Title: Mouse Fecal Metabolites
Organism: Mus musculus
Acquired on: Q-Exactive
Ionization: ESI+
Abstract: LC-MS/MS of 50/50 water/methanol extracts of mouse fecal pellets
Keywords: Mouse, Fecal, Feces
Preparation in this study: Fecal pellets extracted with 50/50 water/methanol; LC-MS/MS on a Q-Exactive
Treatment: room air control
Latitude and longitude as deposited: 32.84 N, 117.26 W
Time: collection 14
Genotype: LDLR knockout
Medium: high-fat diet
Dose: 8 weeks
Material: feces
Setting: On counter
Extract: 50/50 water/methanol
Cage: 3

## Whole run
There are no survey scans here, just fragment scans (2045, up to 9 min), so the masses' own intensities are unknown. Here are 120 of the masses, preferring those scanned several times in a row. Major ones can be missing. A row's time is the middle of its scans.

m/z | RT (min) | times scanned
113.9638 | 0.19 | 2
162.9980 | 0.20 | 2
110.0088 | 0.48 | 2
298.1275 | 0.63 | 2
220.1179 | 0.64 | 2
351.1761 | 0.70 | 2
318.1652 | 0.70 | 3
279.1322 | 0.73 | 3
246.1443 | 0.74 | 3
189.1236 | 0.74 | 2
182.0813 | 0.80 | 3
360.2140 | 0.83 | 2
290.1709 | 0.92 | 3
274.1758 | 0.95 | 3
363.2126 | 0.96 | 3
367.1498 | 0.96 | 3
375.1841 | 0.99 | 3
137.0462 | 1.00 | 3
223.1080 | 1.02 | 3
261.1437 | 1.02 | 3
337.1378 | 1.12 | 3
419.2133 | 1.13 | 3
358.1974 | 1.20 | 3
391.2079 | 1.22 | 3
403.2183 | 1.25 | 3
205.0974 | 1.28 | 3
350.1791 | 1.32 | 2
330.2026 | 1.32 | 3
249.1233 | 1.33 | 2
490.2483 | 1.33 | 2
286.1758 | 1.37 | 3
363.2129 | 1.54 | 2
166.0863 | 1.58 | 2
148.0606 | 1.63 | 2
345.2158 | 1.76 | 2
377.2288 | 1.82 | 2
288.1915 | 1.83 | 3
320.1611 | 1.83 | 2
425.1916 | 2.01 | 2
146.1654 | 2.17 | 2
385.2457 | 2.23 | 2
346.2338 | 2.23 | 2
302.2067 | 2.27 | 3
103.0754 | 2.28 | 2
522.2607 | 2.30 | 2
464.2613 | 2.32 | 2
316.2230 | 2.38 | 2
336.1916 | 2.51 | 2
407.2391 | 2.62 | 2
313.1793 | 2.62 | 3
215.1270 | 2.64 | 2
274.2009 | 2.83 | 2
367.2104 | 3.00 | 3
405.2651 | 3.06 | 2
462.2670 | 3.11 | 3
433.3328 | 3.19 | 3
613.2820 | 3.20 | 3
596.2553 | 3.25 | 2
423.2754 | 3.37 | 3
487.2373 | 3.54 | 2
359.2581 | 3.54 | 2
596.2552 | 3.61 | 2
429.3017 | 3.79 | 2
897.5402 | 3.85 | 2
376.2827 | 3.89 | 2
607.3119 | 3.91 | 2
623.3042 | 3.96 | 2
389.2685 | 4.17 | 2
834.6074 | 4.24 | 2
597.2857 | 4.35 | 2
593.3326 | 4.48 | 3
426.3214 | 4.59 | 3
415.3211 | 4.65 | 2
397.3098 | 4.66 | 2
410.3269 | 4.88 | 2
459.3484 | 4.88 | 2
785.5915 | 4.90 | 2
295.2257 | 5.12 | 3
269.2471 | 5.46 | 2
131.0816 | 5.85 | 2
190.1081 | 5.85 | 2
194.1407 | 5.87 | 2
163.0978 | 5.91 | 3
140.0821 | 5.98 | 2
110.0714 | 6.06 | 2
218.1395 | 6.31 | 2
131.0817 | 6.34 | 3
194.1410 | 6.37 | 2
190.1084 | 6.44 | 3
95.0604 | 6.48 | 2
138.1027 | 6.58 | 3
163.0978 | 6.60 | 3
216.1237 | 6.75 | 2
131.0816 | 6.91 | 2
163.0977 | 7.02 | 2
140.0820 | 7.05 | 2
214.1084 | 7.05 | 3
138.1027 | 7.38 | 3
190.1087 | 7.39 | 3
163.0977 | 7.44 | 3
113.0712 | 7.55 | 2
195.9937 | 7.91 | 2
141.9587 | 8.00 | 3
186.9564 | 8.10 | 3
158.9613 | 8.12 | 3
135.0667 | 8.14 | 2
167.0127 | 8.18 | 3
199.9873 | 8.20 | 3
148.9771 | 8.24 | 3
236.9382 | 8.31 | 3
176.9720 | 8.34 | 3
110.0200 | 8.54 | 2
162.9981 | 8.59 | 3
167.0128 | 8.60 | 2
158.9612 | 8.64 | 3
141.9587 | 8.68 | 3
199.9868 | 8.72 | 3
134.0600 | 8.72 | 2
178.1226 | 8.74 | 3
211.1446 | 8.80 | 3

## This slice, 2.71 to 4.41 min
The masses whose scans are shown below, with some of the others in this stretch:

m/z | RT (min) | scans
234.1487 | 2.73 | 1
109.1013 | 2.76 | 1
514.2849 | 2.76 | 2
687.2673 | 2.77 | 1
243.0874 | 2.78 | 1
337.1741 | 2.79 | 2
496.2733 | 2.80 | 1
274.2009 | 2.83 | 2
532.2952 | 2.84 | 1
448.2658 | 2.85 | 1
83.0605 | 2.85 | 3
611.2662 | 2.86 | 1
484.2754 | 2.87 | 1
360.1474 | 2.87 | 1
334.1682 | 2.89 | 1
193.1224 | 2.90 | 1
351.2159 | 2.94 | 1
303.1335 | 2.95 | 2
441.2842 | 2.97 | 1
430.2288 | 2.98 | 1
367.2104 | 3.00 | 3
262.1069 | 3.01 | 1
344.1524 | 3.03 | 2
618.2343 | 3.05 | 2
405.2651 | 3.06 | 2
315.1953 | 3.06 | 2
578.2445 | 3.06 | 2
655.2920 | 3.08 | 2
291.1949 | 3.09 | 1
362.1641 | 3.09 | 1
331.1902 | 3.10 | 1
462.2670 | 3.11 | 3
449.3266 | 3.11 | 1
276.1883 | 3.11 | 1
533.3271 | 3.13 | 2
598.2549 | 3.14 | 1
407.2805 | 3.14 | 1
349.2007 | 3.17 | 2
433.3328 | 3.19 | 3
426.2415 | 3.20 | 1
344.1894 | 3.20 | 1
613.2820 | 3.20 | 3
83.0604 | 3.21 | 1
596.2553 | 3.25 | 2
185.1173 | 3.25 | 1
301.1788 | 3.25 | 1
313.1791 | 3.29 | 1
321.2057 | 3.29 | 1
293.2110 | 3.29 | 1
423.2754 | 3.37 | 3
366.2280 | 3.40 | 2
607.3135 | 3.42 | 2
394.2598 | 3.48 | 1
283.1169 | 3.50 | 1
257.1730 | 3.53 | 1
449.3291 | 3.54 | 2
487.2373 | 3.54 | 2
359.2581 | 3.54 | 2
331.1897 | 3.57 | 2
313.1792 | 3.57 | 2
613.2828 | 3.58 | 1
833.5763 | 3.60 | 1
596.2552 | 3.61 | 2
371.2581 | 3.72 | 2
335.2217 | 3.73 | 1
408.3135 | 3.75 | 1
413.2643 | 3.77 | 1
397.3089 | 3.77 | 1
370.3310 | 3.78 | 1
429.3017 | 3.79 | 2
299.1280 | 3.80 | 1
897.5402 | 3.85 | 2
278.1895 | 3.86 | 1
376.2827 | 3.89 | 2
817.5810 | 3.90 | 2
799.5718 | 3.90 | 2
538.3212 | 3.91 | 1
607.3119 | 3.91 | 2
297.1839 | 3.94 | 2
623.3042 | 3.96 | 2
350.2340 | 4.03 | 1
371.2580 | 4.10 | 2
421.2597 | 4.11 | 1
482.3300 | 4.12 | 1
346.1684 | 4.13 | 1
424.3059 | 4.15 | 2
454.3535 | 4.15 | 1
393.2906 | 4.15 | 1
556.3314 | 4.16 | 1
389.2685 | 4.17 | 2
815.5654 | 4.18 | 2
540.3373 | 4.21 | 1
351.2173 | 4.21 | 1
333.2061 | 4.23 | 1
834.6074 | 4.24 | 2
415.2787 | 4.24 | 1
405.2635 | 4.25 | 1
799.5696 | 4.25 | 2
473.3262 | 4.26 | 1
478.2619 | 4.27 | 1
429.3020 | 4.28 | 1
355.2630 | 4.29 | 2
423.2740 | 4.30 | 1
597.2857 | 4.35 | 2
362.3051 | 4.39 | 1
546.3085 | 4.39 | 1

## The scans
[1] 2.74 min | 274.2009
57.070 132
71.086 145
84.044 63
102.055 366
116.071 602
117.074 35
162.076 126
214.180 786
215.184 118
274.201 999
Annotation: Level 3: related to the [M+H]+ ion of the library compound, CCCCCCCCNC(CC(=O)O)C(=O)O, with +C2H4 (+28.0313 Da). Ion C14H28NO4+, neutral C14H27NO4. The formula is firmer than the structure.
Peaks: 57.070 = C4H9+ | 71.086 = C5H11+ | 84.044 = C4H6NO+ loss of C10H22O3 | 102.055 = C4H8NO2+ loss of C10H20O2 | 116.071 = C5H10NO2+ loss of C9H18O2 | 162.076 = C6H12NO4+ loss of C8H16 | 214.180 = C12H24NO2+ loss of C2H4O2 | 274.201 = precursor

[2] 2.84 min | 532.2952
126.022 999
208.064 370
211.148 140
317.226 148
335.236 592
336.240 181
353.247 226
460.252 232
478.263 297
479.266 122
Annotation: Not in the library, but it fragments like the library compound (CC(CCC(=O)NCCS(=O)(=O)O)C1CCC2C3C(O)CC4CC(=O)CCC4(C)C3CC(O)C12C) offset by +18.0106 = +H2O. Ion formula C26H46NO8S+. The scaffold is a hypothesis.
Peaks: 126.022 = C2H8NO3S+ | 208.064 = C7H14NO4S+ | 211.148 = C16H19+ | 317.226 = C24H29+ | 335.236 = C24H31O+ | 353.247 = C24H33O2+ | 460.252 = C26H38NO4S+ | 478.263 = C26H40NO5S+ loss of 3 H2O

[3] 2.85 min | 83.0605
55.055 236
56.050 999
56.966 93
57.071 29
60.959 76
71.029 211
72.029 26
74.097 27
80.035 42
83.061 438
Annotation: C4H7N2+; most likely C4H6N2 as [M+H]+. No structure assigned.
Peaks: 56.050 = C3H6N+ loss of HCN | 83.061 = precursor
Chance of each structure for C4H6N2 [M+H]+: Fomepizole, Cc1cn[nH]c1, p=0.48 | 4-methylimidazole, Cc1cnc[nH]1, p=0.06 | none of these, p=0.46

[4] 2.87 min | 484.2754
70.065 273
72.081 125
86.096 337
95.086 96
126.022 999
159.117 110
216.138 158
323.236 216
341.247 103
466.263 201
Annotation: C25H42NO6S+; most likely C25H41NO6S as [M+H]+. No structure assigned. Class: Steroids and steroid derivatives.
Peaks: 70.065 = C4H8N+ | 72.081 = C4H10N+ | 86.096 = C5H12N+ | 95.086 = C7H11+ | 126.022 = C2H8NO3S+ | 159.117 = C12H15+ | 216.138 = C14H18NO+ | 323.236 = C23H31O+ | 341.247 = C23H33O2+ | 466.263 = C25H40NO5S+ loss of H2O

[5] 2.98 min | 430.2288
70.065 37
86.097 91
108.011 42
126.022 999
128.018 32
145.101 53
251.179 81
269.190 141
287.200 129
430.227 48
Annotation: By mass alone: 145.101 C11H13+, 86.097 C5H12N+. No formula scored well. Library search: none.

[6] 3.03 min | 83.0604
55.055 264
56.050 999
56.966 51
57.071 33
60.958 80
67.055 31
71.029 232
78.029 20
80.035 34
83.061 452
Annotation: C4H7N2+; most likely C4H6N2 as [M+H]+. No structure assigned.
Peaks: 56.050 = C3H6N+ loss of HCN | 83.061 = precursor
Chance of each structure for C4H6N2 [M+H]+: Fomepizole, Cc1cn[nH]c1, p=0.48 | 4-methylimidazole, Cc1cnc[nH]1, p=0.06 | none of these, p=0.46

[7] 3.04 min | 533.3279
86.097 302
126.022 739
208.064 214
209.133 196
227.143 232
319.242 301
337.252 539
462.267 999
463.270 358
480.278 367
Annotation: Formula C26H45NO7S, ion [M+NH4]+. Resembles Taurocholic acid (CC(CCC(=O)NCCS(=O)(=O)O)C1CCC2C3C(O)CC4CC(O)CCC4(C)C3CC(O)C12C) but not peak for peak; possibly an isomer. Belongs to Lipids and lipid-like molecules > Steroids and steroid derivatives.
Peaks: 126.022 = C2H8NO3S+ | 208.064 = C7H14NO4S+ | 227.143 = C16H19O+ | 462.267 = C26H40NO4S+ | 480.278 = C26H42NO5S+ loss of 2 H2O + NH3

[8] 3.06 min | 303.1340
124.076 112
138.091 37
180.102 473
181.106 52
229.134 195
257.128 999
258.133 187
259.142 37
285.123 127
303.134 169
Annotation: The ion is C16H19N2O4+.
Peaks: 124.076 = C7H10NO+ loss of C9H9NO3 | 180.102 = C10H14NO2+ loss of C6H5NO2 | 229.134 = C14H17N2O+ loss of C2H2O3 | 257.128 = C15H17N2O2+ loss of CH2O2 | 285.123 = C16H17N2O3+ loss of H2O | 303.134 = precursor

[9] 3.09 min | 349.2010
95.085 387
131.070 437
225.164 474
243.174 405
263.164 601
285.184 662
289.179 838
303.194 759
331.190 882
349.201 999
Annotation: Formula only (level 4): ion C20H29O5+; adduct uncertain.
Peaks: 95.085 = C7H11+ | 131.070 = C6H11O3+ | 225.164 = C17H21+ loss of C3H8O5 | 243.174 = C17H23O+ loss of C3H6O4 | 263.164 = C16H23O3+ loss of C4H6O2 | 285.184 = C19H25O2+ loss of CH2O2 + H2O | 289.179 = C18H25O3+ loss of C2H4O2 | 303.194 = C19H27O3+ loss of CH2O2 | 331.190 = C20H27O4+ loss of H2O | 349.201 = precursor

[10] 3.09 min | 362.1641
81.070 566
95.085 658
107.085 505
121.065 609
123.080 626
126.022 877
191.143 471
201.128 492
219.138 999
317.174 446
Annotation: The ion is C16H28NO6S+. Another ion of the same compound would help confirm this.
Peaks: 81.070 = C6H9+ | 95.085 = C7H11+ | 107.085 = C8H11+ | 121.065 = C8H9O+ | 123.080 = C8H11O+ | 126.022 = C2H8NO3S+ | 191.143 = C13H19O+ loss of C3H9NO5S | 201.128 = C14H17O+ | 219.138 = C14H19O2+

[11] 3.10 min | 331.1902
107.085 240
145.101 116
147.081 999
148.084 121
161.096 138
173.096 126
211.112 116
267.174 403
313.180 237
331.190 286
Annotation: The ion is C20H27O4+.
Peaks: 107.085 = C8H11+ | 145.101 = C11H13+ loss of C9H14O4 | 147.081 = C10H11O+ loss of C10H16O3 | 161.096 = C11H13O+ loss of C9H14O3 | 173.096 = C12H13O+ loss of C8H14O3 | 211.112 = C15H15O+ loss of C5H12O3 | 267.174 = C19H23O+ loss of CH2O2 + H2O | 313.180 = C20H25O3+ loss of H2O | 331.190 = precursor

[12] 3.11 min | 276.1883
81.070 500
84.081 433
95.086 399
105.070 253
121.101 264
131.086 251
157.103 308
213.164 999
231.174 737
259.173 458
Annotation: No formula scored well. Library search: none.

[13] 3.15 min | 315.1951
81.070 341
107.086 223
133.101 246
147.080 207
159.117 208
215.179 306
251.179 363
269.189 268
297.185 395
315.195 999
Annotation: The ion is C20H27O3+.
Peaks: 81.070 = C6H9+ | 107.086 = C8H11+ | 133.101 = C10H13+ loss of C10H14O3 | 147.080 = C10H11O+ loss of C10H16O2 | 159.117 = C12H15+ loss of C8H12O3 | 215.179 = C16H23+ loss of C4H4O3 | 251.179 = C19H23+ loss of CH2O2 + H2O | 269.189 = C19H25O+ loss of CH2O2 | 297.185 = C20H25O2+ loss of H2O | 315.195 = precursor

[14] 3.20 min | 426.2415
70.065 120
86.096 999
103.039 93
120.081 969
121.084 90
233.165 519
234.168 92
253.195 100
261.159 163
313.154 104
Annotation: C24H32N3O4+; most likely C24H31N3O4 as [M+H]+. No structure assigned.
Peaks: 70.065 = C4H8N+ | 86.096 = C5H12N+ | 103.039 = C4H7O3+ | 120.081 = C8H10N+ | 233.165 = C14H21N2O+ loss of C10H11NO3 | 253.195 = C19H25+ loss of C5H7N3O4 | 261.159 = C15H21N2O2+ loss of C9H11NO2 | 313.154 = C18H21N2O3+ loss of C6H11NO
Chance of each structure for C24H31N3O4 [M+H]+: Ile-Phe-Phe, CCC(C)C(N)C(=O)NC(Cc1ccccc1)C(=O)NC(Cc1ccccc1)C(=O)O, p=0.44 | Leu-Phe-Phe, CC(C)CC(N)C(=O)NC(Cc1ccccc1)C(=O)NC(Cc1ccccc1)C(=O)O, p=0.09 | none of these, p=0.47

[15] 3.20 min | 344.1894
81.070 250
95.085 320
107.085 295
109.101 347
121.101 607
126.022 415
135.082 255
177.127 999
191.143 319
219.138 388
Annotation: C17H30NO4S+; most likely C17H29NO4S as [M+H]+. No structure assigned.
Peaks: 81.070 = C6H9+ | 95.085 = C7H11+ | 107.085 = C8H11+ | 109.101 = C8H13+ | 121.101 = C9H13+ | 126.022 = C2H8NO3S+ | 177.127 = C12H17O+ loss of C5H13NO3S | 191.143 = C13H19O+ loss of C4H11NO3S | 219.138 = C14H19O2+

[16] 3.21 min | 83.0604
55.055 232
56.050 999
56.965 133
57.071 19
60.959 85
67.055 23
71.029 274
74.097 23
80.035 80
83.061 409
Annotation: C4H7N2+; most likely C4H6N2 as [M+H]+. No structure assigned.
Peaks: 56.050 = C3H6N+ loss of HCN | 83.061 = precursor
Chance of each structure for C4H6N2 [M+H]+: Fomepizole, Cc1cn[nH]c1, p=0.48 | 4-methylimidazole, Cc1cnc[nH]1, p=0.06 | none of these, p=0.46

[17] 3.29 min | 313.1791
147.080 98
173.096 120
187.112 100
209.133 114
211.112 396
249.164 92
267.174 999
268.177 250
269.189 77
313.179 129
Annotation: The ion is C20H25O3+.
Peaks: 147.080 = C10H11O+ loss of C10H14O2 | 173.096 = C12H13O+ loss of C8H12O2 | 187.112 = C13H15O+ loss of C7H10O2 | 209.133 = C16H17+ loss of C4H8O3 | 211.112 = C15H15O+ loss of C5H10O2 | 249.164 = C19H21+ loss of CH2O2 + H2O | 267.174 = C19H23O+ loss of CH2O2 | 269.189 = C19H25O+ loss of CO2 | 313.179 = precursor

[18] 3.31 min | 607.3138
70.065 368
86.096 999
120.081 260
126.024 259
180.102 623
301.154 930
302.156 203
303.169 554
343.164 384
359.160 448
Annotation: C33H43N4O7+; most likely C33H42N4O7 as [M+H]+. No structure assigned.
Peaks: 70.065 = C4H8N+ | 86.096 = C5H12N+ | 120.081 = C8H10N+ | 180.102 = C10H14NO2+ | 301.154 = C17H21N2O3+ | 303.169 = C17H23N2O3+ | 343.164 = C19H23N2O4+ | 359.160 = C19H23N2O5+

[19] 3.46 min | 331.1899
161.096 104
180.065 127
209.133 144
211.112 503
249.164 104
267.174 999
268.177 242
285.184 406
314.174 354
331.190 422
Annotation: The ion is C20H27O4+. Class: Prenol lipids.
Peaks: 161.096 = C11H13O+ loss of C9H14O3 | 209.133 = C16H17+ loss of C4H10O4 | 211.112 = C15H15O+ loss of C5H12O3 | 249.164 = C19H21+ | 267.174 = C19H23O+ loss of CH2O2 + H2O | 285.184 = C19H25O2+ loss of CH2O2 | 331.190 = precursor

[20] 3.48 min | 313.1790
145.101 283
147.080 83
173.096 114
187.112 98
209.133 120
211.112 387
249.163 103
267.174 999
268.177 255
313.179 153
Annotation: The ion is C20H25O3+.
Peaks: 145.101 = C11H13+ loss of C9H12O3 | 147.080 = C10H11O+ loss of C10H14O2 | 173.096 = C12H13O+ loss of C8H12O2 | 187.112 = C13H15O+ loss of C7H10O2 | 209.133 = C16H17+ loss of C4H8O3 | 211.112 = C15H15O+ loss of C5H10O2 | 249.163 = C19H21+ loss of CH2O2 + H2O | 267.174 = C19H23O+ loss of CH2O2 | 313.179 = precursor

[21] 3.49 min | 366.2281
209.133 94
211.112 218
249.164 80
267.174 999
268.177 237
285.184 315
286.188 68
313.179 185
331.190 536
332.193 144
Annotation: C20H32NO5+; most likely C20H28O5 as [M+NH4]+. No structure assigned. Class: Prenol lipids.
Peaks: 249.164 = C19H21+ | 267.174 = C19H23O+ | 285.184 = C19H25O2+ | 313.179 = C20H25O3+ loss of 2 H2O + NH3 | 331.190 = C20H27O4+ loss of H2O + NH3

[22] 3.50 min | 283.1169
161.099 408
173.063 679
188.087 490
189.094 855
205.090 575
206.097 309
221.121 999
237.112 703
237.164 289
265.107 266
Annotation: Mass differences fit H2O to 265.107, CH2O2 to 237.112. No formula scored well. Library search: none.

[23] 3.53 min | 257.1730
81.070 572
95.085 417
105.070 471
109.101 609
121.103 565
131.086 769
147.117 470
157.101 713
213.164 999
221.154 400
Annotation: By mass alone: 109.101 C8H13+, 95.085 C7H11+, 81.070 C6H9+. No formula scored well. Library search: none.

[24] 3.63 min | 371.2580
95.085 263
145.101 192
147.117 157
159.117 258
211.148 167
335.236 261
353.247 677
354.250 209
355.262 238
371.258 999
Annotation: The ion is C24H35O3+.
Peaks: 95.085 = C7H11+ | 145.101 = C11H13+ | 147.117 = C11H15+ | 159.117 = C12H15+ | 211.148 = C16H19+ loss of C8H16O3 | 335.236 = C24H31O+ loss of 2 H2O | 353.247 = C24H33O2+ loss of H2O | 371.258 = precursor

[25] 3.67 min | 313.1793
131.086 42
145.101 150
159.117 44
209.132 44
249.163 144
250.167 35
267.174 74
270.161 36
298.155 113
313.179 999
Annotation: The ion is C20H25O3+.
Peaks: 131.086 = C10H11+ loss of C10H14O3 | 145.101 = C11H13+ loss of C9H12O3 | 159.117 = C12H15+ loss of C8H10O3 | 209.132 = C16H17+ loss of C4H8O3 | 249.163 = C19H21+ loss of CH2O2 + H2O | 267.174 = C19H23O+ loss of CH2O2 | 270.161 = C18H22O2+• | 298.155 = C19H22O3+• | 313.179 = precursor

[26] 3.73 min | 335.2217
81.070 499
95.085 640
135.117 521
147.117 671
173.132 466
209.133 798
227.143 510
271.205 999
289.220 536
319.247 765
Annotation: The ion is C20H31O4+.
Peaks: 81.070 = C6H9+ | 95.085 = C7H11+ | 135.117 = C10H15+ | 147.117 = C11H15+ loss of C9H16O4 | 173.132 = C13H17+ loss of C7H14O4 | 271.205 = C19H27O+ loss of CH2O2 + H2O

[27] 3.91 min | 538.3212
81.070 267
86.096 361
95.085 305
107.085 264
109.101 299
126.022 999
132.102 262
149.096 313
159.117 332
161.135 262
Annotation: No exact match. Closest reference: Taurochenodeoxycholic acid, CC(CCC(=O)NCCS(=O)(=O)O)C1CCC2C3C(O)CC4CC(O)CCC4(C)C3CCC12C ([M+H-H2O]+ 482.2935), shifted by +56.0262 (+C3H4O). Ion formula C29H48NO6S+. The scaffold is a hypothesis.
Peaks: 81.070 = C6H9+ | 95.085 = C7H11+ | 107.085 = C8H11+ | 109.101 = C8H13+ | 126.022 = C2H8NO3S+ | 149.096 = C10H13O+ | 159.117 = C12H15+

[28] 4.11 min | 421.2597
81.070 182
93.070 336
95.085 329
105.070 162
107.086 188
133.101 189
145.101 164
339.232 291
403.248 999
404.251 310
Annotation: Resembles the [M+H]+ spectrum of Digitoxigenin (CC12CCC(O)CC1CCC1C2CCC2(C)C(C3=CC(=O)OC3)CCC12O, m/z 375.2530); the precursor differs by +CH2O2. Likely C24H36O6, observed as [M+H]+. Treat the relationship as a lead only.
Peaks: 81.070 = C6H9+ | 93.070 = C7H9+ | 95.085 = C7H11+ | 105.070 = C8H9+ | 107.086 = C8H11+ | 133.101 = C10H13+ | 145.101 = C11H13+ | 339.232 = C23H31O2+ | 403.248 = C24H35O5+ loss of H2O

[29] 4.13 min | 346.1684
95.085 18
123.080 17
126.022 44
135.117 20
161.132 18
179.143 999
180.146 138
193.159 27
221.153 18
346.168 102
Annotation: The ion is C16H28NO5S+.
Peaks: 126.022 = C2H8NO3S+ | 179.143 = C12H19O+ loss of C4H9NO4S | 346.168 = precursor

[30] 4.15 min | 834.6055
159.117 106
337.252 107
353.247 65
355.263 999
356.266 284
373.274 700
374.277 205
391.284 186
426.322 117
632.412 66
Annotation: The ion is C48H84NO10+.
Peaks: 159.117 = C12H15+ | 337.252 = C24H33O+ | 353.247 = C24H33O2+ | 355.263 = C24H35O2+ | 373.274 = C24H37O3+ | 391.284 = C24H39O4+ | 426.322 = C24H44NO5+ | 632.412 = C36H58NO8+

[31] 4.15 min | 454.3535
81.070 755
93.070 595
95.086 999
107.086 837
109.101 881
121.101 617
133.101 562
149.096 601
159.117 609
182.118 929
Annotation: The ion is C26H48NO5+.
Peaks: 81.070 = C6H9+ | 93.070 = C7H9+ | 95.086 = C7H11+ | 107.086 = C8H11+ | 109.101 = C8H13+ | 121.101 = C9H13+ | 133.101 = C10H13+ | 149.096 = C10H13O+ | 159.117 = C12H15+ | 182.118 = C10H16NO2+

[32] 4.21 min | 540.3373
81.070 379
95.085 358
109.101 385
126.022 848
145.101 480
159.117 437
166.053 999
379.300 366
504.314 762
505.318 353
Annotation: Tentative composition C29H50NO6S+.
Peaks: 81.070 = C6H9+ | 95.085 = C7H11+ | 109.101 = C8H13+ | 126.022 = C2H8NO3S+ | 145.101 = C11H13+ | 159.117 = C12H15+ | 166.053 = C5H12NO3S+ | 379.300 = C27H39O+ | 504.314 = C29H46NO4S+ loss of 2 H2O

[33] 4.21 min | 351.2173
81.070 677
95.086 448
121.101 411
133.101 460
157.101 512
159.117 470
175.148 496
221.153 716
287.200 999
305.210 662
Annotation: The ion is C20H31O5+.
Peaks: 81.070 = C6H9+ | 95.086 = C7H11+ | 121.101 = C9H13+ | 133.101 = C10H13+ | 157.101 = C12H13+ loss of C8H18O5 | 159.117 = C12H15+ loss of C8H16O5 | 175.148 = C13H19+ loss of C7H12O5 | 221.153 = C14H21O2+ loss of C6H10O3 | 287.200 = C19H27O2+ loss of CH2O2 + H2O | 305.210 = C19H29O3+ loss of CH2O2

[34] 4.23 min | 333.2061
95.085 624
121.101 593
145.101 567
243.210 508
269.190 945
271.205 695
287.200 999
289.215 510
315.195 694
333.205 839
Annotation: Level 3: related to the [M+H-H2O]+ ion of a known compound, C=C1CCC2C(C)(C(=O)O)CCCC2(C)C1CCC(=CCO)CO, with +O -H2 (+13.9793 Da). Ion formula C20H29O4+. Treat the relationship as a lead only.
Peaks: 95.085 = C7H11+ | 121.101 = C9H13+ | 145.101 = C11H13+ loss of C9H16O4 | 269.190 = C19H25O+ loss of CH2O2 + H2O | 287.200 = C19H27O2+ loss of CH2O2 | 315.195 = C20H27O3+ loss of H2O | 333.205 = precursor

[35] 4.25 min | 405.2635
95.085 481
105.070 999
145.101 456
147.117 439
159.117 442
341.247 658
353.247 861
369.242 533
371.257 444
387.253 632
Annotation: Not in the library, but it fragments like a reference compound (COC(=O)CCC(C)C1CCC2C3C(=O)C(O)C4CC(O)CCC4(C)C3CCC12C) offset by -16.0313 = -CH4. Likely C24H36O5, observed as [M+H]+. The formula is firmer than the structure.
Peaks: 95.085 = C7H11+ | 105.070 = C8H9+ | 145.101 = C11H13+ | 147.117 = C11H15+ | 159.117 = C12H15+ | 341.247 = C23H33O2+ loss of CH2O2 + H2O | 369.242 = C24H33O3+ loss of 2 H2O | 387.253 = C24H35O4+ loss of H2O

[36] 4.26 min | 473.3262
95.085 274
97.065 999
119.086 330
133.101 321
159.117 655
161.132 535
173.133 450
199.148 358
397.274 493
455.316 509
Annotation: The ion is C29H45O5+.
Peaks: 95.085 = C7H11+ | 97.065 = C6H9O+ | 119.086 = C9H11+ | 133.101 = C10H13+ | 159.117 = C12H15+ | 161.132 = C12H17+ | 173.133 = C13H17+ | 199.148 = C15H19+ | 397.274 = C26H37O3+ loss of C3H8O2 | 455.316 = C29H43O4+ loss of H2O

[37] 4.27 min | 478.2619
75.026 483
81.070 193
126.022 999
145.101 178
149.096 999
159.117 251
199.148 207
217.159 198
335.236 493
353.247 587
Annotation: Tentative composition C26H40NO5S+. Class: Steroids and steroid derivatives.
Peaks: 75.026 = C3H7S+ | 81.070 = C6H9+ | 126.022 = C2H8NO3S+ | 145.101 = C11H13+ | 149.096 = C10H13O+ | 159.117 = C12H15+ | 199.148 = C15H19+ | 217.159 = C15H21O+ | 335.236 = C24H31O+ | 353.247 = C24H33O2+ loss of C2H7NO3S

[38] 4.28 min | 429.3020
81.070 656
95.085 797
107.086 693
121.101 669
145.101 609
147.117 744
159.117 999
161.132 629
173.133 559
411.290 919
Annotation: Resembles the [M+H]+ spectrum of Hecogenin (CC1CCC2(OC1)OC1CC3C4CCC5CC(O)CCC5(C)C4CC(=O)C3(C)C1C2C, m/z 431.3156); the precursor differs by -H2. Likely C27H40O4, observed as [M+H]+. The formula is firmer than the structure.
Peaks: 81.070 = C6H9+ | 95.085 = C7H11+ | 107.086 = C8H11+ | 121.101 = C9H13+ | 145.101 = C11H13+ | 147.117 = C11H15+ | 159.117 = C12H15+ | 161.132 = C12H17+ | 173.133 = C13H17+ | 411.290 = C27H39O3+ loss of H2O

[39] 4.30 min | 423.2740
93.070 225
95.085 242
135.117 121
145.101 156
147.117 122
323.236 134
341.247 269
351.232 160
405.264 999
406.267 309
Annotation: C24H39O6+; most likely C24H38O6 as [M+H]+. No structure assigned.
Peaks: 93.070 = C7H9+ | 95.085 = C7H11+ | 135.117 = C10H15+ | 145.101 = C11H13+ | 147.117 = C11H15+ | 323.236 = C23H31O+ | 341.247 = C23H33O2+ | 351.232 = C24H31O2+ | 405.264 = C24H37O5+ loss of H2O

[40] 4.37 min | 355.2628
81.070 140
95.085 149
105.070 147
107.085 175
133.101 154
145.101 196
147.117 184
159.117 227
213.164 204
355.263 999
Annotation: The ion is C24H35O2+. Class: Steroids and steroid derivatives. May be an in-source fragment.
Peaks: 81.070 = C6H9+ | 95.085 = C7H11+ | 105.070 = C8H9+ | 107.085 = C8H11+ | 133.101 = C10H13+ | 145.101 = C11H13+ | 147.117 = C11H15+ | 159.117 = C12H15+ loss of C12H20O2 | 213.164 = C16H21+ loss of C8H14O2 | 355.263 = precursor

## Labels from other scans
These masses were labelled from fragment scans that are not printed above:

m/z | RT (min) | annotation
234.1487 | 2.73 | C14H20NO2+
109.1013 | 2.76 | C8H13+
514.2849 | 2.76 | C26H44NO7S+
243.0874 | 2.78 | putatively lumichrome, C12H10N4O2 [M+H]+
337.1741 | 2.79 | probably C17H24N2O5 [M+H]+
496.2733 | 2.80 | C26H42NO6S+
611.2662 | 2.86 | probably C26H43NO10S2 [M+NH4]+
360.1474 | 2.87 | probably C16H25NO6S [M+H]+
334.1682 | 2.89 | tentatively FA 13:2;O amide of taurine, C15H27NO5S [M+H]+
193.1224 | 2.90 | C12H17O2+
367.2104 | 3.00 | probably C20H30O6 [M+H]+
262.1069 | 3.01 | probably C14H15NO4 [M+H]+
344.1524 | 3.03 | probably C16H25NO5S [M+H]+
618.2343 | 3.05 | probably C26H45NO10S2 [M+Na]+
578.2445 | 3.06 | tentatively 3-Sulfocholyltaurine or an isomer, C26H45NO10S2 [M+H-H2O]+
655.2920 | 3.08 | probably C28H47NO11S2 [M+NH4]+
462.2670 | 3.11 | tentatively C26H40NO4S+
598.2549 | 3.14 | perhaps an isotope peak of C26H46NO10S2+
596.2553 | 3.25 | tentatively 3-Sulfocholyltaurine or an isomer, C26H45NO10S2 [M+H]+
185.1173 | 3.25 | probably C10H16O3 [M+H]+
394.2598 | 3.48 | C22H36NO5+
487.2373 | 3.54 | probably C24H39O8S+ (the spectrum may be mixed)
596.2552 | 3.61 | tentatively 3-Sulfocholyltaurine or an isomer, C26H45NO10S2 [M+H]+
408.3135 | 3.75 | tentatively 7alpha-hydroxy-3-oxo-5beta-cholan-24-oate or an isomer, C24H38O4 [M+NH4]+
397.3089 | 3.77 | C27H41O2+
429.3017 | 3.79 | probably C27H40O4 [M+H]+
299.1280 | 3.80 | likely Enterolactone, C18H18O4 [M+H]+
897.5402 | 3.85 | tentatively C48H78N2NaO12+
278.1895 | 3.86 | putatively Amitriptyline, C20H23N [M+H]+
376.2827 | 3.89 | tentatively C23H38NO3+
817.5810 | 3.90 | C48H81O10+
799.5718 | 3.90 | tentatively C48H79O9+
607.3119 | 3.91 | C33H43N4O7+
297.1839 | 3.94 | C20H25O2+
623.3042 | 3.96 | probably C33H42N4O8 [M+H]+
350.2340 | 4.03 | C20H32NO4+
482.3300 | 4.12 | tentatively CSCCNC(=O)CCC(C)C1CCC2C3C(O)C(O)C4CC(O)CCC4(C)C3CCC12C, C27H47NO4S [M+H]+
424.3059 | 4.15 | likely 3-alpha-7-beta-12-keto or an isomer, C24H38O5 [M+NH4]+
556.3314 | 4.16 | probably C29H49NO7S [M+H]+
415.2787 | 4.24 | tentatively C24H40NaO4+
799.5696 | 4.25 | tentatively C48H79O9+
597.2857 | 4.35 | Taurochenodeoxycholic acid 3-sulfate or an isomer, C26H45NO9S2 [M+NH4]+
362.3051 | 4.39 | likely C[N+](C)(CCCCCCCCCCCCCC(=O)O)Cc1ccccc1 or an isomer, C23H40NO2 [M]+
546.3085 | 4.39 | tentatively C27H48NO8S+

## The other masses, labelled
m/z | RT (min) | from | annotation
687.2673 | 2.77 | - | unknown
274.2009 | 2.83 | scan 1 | probably C14H27NO4 [M+H]+
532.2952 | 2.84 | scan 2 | C26H46NO8S+
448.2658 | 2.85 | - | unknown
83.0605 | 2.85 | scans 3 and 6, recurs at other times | probably C4H6N2 [M+H]+ (perhaps background, or a peak's tail)
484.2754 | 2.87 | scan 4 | probably C25H41NO6S [M+H]+
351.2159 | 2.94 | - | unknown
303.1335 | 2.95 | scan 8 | C16H19N2O4+
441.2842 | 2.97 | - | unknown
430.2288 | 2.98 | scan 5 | unknown
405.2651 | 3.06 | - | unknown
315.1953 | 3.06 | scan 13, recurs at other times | C20H27O3+ (perhaps background, or a peak's tail)
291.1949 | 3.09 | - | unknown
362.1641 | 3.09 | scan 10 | probably C16H28NO6S+
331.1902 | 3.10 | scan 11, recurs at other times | C20H27O4+ (perhaps background, or a peak's tail)
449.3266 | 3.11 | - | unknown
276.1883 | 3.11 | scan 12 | unknown
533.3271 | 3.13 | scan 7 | tentatively Taurocholic acid or an isomer, C26H45NO7S [M+NH4]+
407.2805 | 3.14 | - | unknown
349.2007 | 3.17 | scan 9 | C20H29O5+
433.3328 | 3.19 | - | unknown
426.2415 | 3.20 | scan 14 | probably C24H31N3O4 [M+H]+
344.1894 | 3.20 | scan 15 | probably C17H29NO4S [M+H]+
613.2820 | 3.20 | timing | probably [M+NH4]+ of the molecule that gives 596.2553 (tentatively 3-Sulfocholyltaurine or an isomer)
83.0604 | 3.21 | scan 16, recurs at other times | probably C4H6N2 [M+H]+ (perhaps background, or a peak's tail)
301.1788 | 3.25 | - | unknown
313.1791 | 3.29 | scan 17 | C20H25O3+
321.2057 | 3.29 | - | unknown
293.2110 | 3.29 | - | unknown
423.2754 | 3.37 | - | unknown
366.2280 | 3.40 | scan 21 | probably C20H28O5 [M+NH4]+
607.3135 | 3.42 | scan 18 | probably C33H42N4O7 [M+H]+
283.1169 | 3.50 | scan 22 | unknown
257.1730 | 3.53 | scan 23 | unknown
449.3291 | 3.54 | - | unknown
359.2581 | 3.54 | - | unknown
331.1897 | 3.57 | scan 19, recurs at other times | C20H27O4+ (perhaps background, or a peak's tail)
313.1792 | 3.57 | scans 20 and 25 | C20H25O3+
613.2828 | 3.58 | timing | probably [M+NH4]+ of the molecule that gives 596.2552 (tentatively 3-Sulfocholyltaurine or an isomer)
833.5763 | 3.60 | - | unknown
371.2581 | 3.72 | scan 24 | C24H35O3+
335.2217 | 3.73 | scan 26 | C20H31O4+
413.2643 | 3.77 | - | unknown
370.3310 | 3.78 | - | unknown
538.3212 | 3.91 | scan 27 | C29H48NO6S+
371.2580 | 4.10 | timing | probably [M+H-2H2O]+ of the molecule that gives 424.3059 (likely 3-alpha-7-beta-12-keto or an isomer)
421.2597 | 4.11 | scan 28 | probably C24H36O6 [M+H]+
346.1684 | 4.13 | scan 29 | C16H28NO5S+
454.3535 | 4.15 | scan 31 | C26H48NO5+
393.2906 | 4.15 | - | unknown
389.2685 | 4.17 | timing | probably [M+H-H2O]+ of the molecule that gives 424.3059 (likely 3-alpha-7-beta-12-keto or an isomer)
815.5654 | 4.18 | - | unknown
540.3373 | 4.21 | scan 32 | tentatively C29H50NO6S+
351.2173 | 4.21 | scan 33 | C20H31O5+
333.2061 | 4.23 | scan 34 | C20H29O4+
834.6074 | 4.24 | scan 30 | C48H84NO10+
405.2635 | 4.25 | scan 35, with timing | probably [M+H-H2O]+ of the molecule that gives 423.2740 (C24H38O6)
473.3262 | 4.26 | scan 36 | C29H45O5+
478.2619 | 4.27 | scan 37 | tentatively C26H40NO5S+
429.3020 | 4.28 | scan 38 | probably C27H40O4 [M+H]+
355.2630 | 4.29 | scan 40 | C24H35O2+
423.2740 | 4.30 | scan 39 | probably C24H38O6 [M+H]+

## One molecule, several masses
- At 3.25 min, 2 masses probably come from one molecule, tentatively 3-Sulfocholyltaurine or an isomer (C26H45NO10S2): 596.2553 [M+H]+ and 613.2820 [M+NH4]+.
- At 3.61 min, 2 masses probably come from one molecule, tentatively 3-Sulfocholyltaurine or an isomer (C26H45NO10S2): 596.2552 [M+H]+ and 613.2828 [M+NH4]+.
- At 4.15 min, 3 masses probably come from one molecule, likely 3-alpha-7-beta-12-keto or an isomer (C24H38O5): 424.3059 [M+NH4]+, 389.2685 [M+H-H2O]+ and 371.2580 [M+H-2H2O]+.
- At 4.30 min, 2 masses probably come from one molecule, C24H38O6: 423.2740 [M+H]+ and 405.2635 [M+H-H2O]+.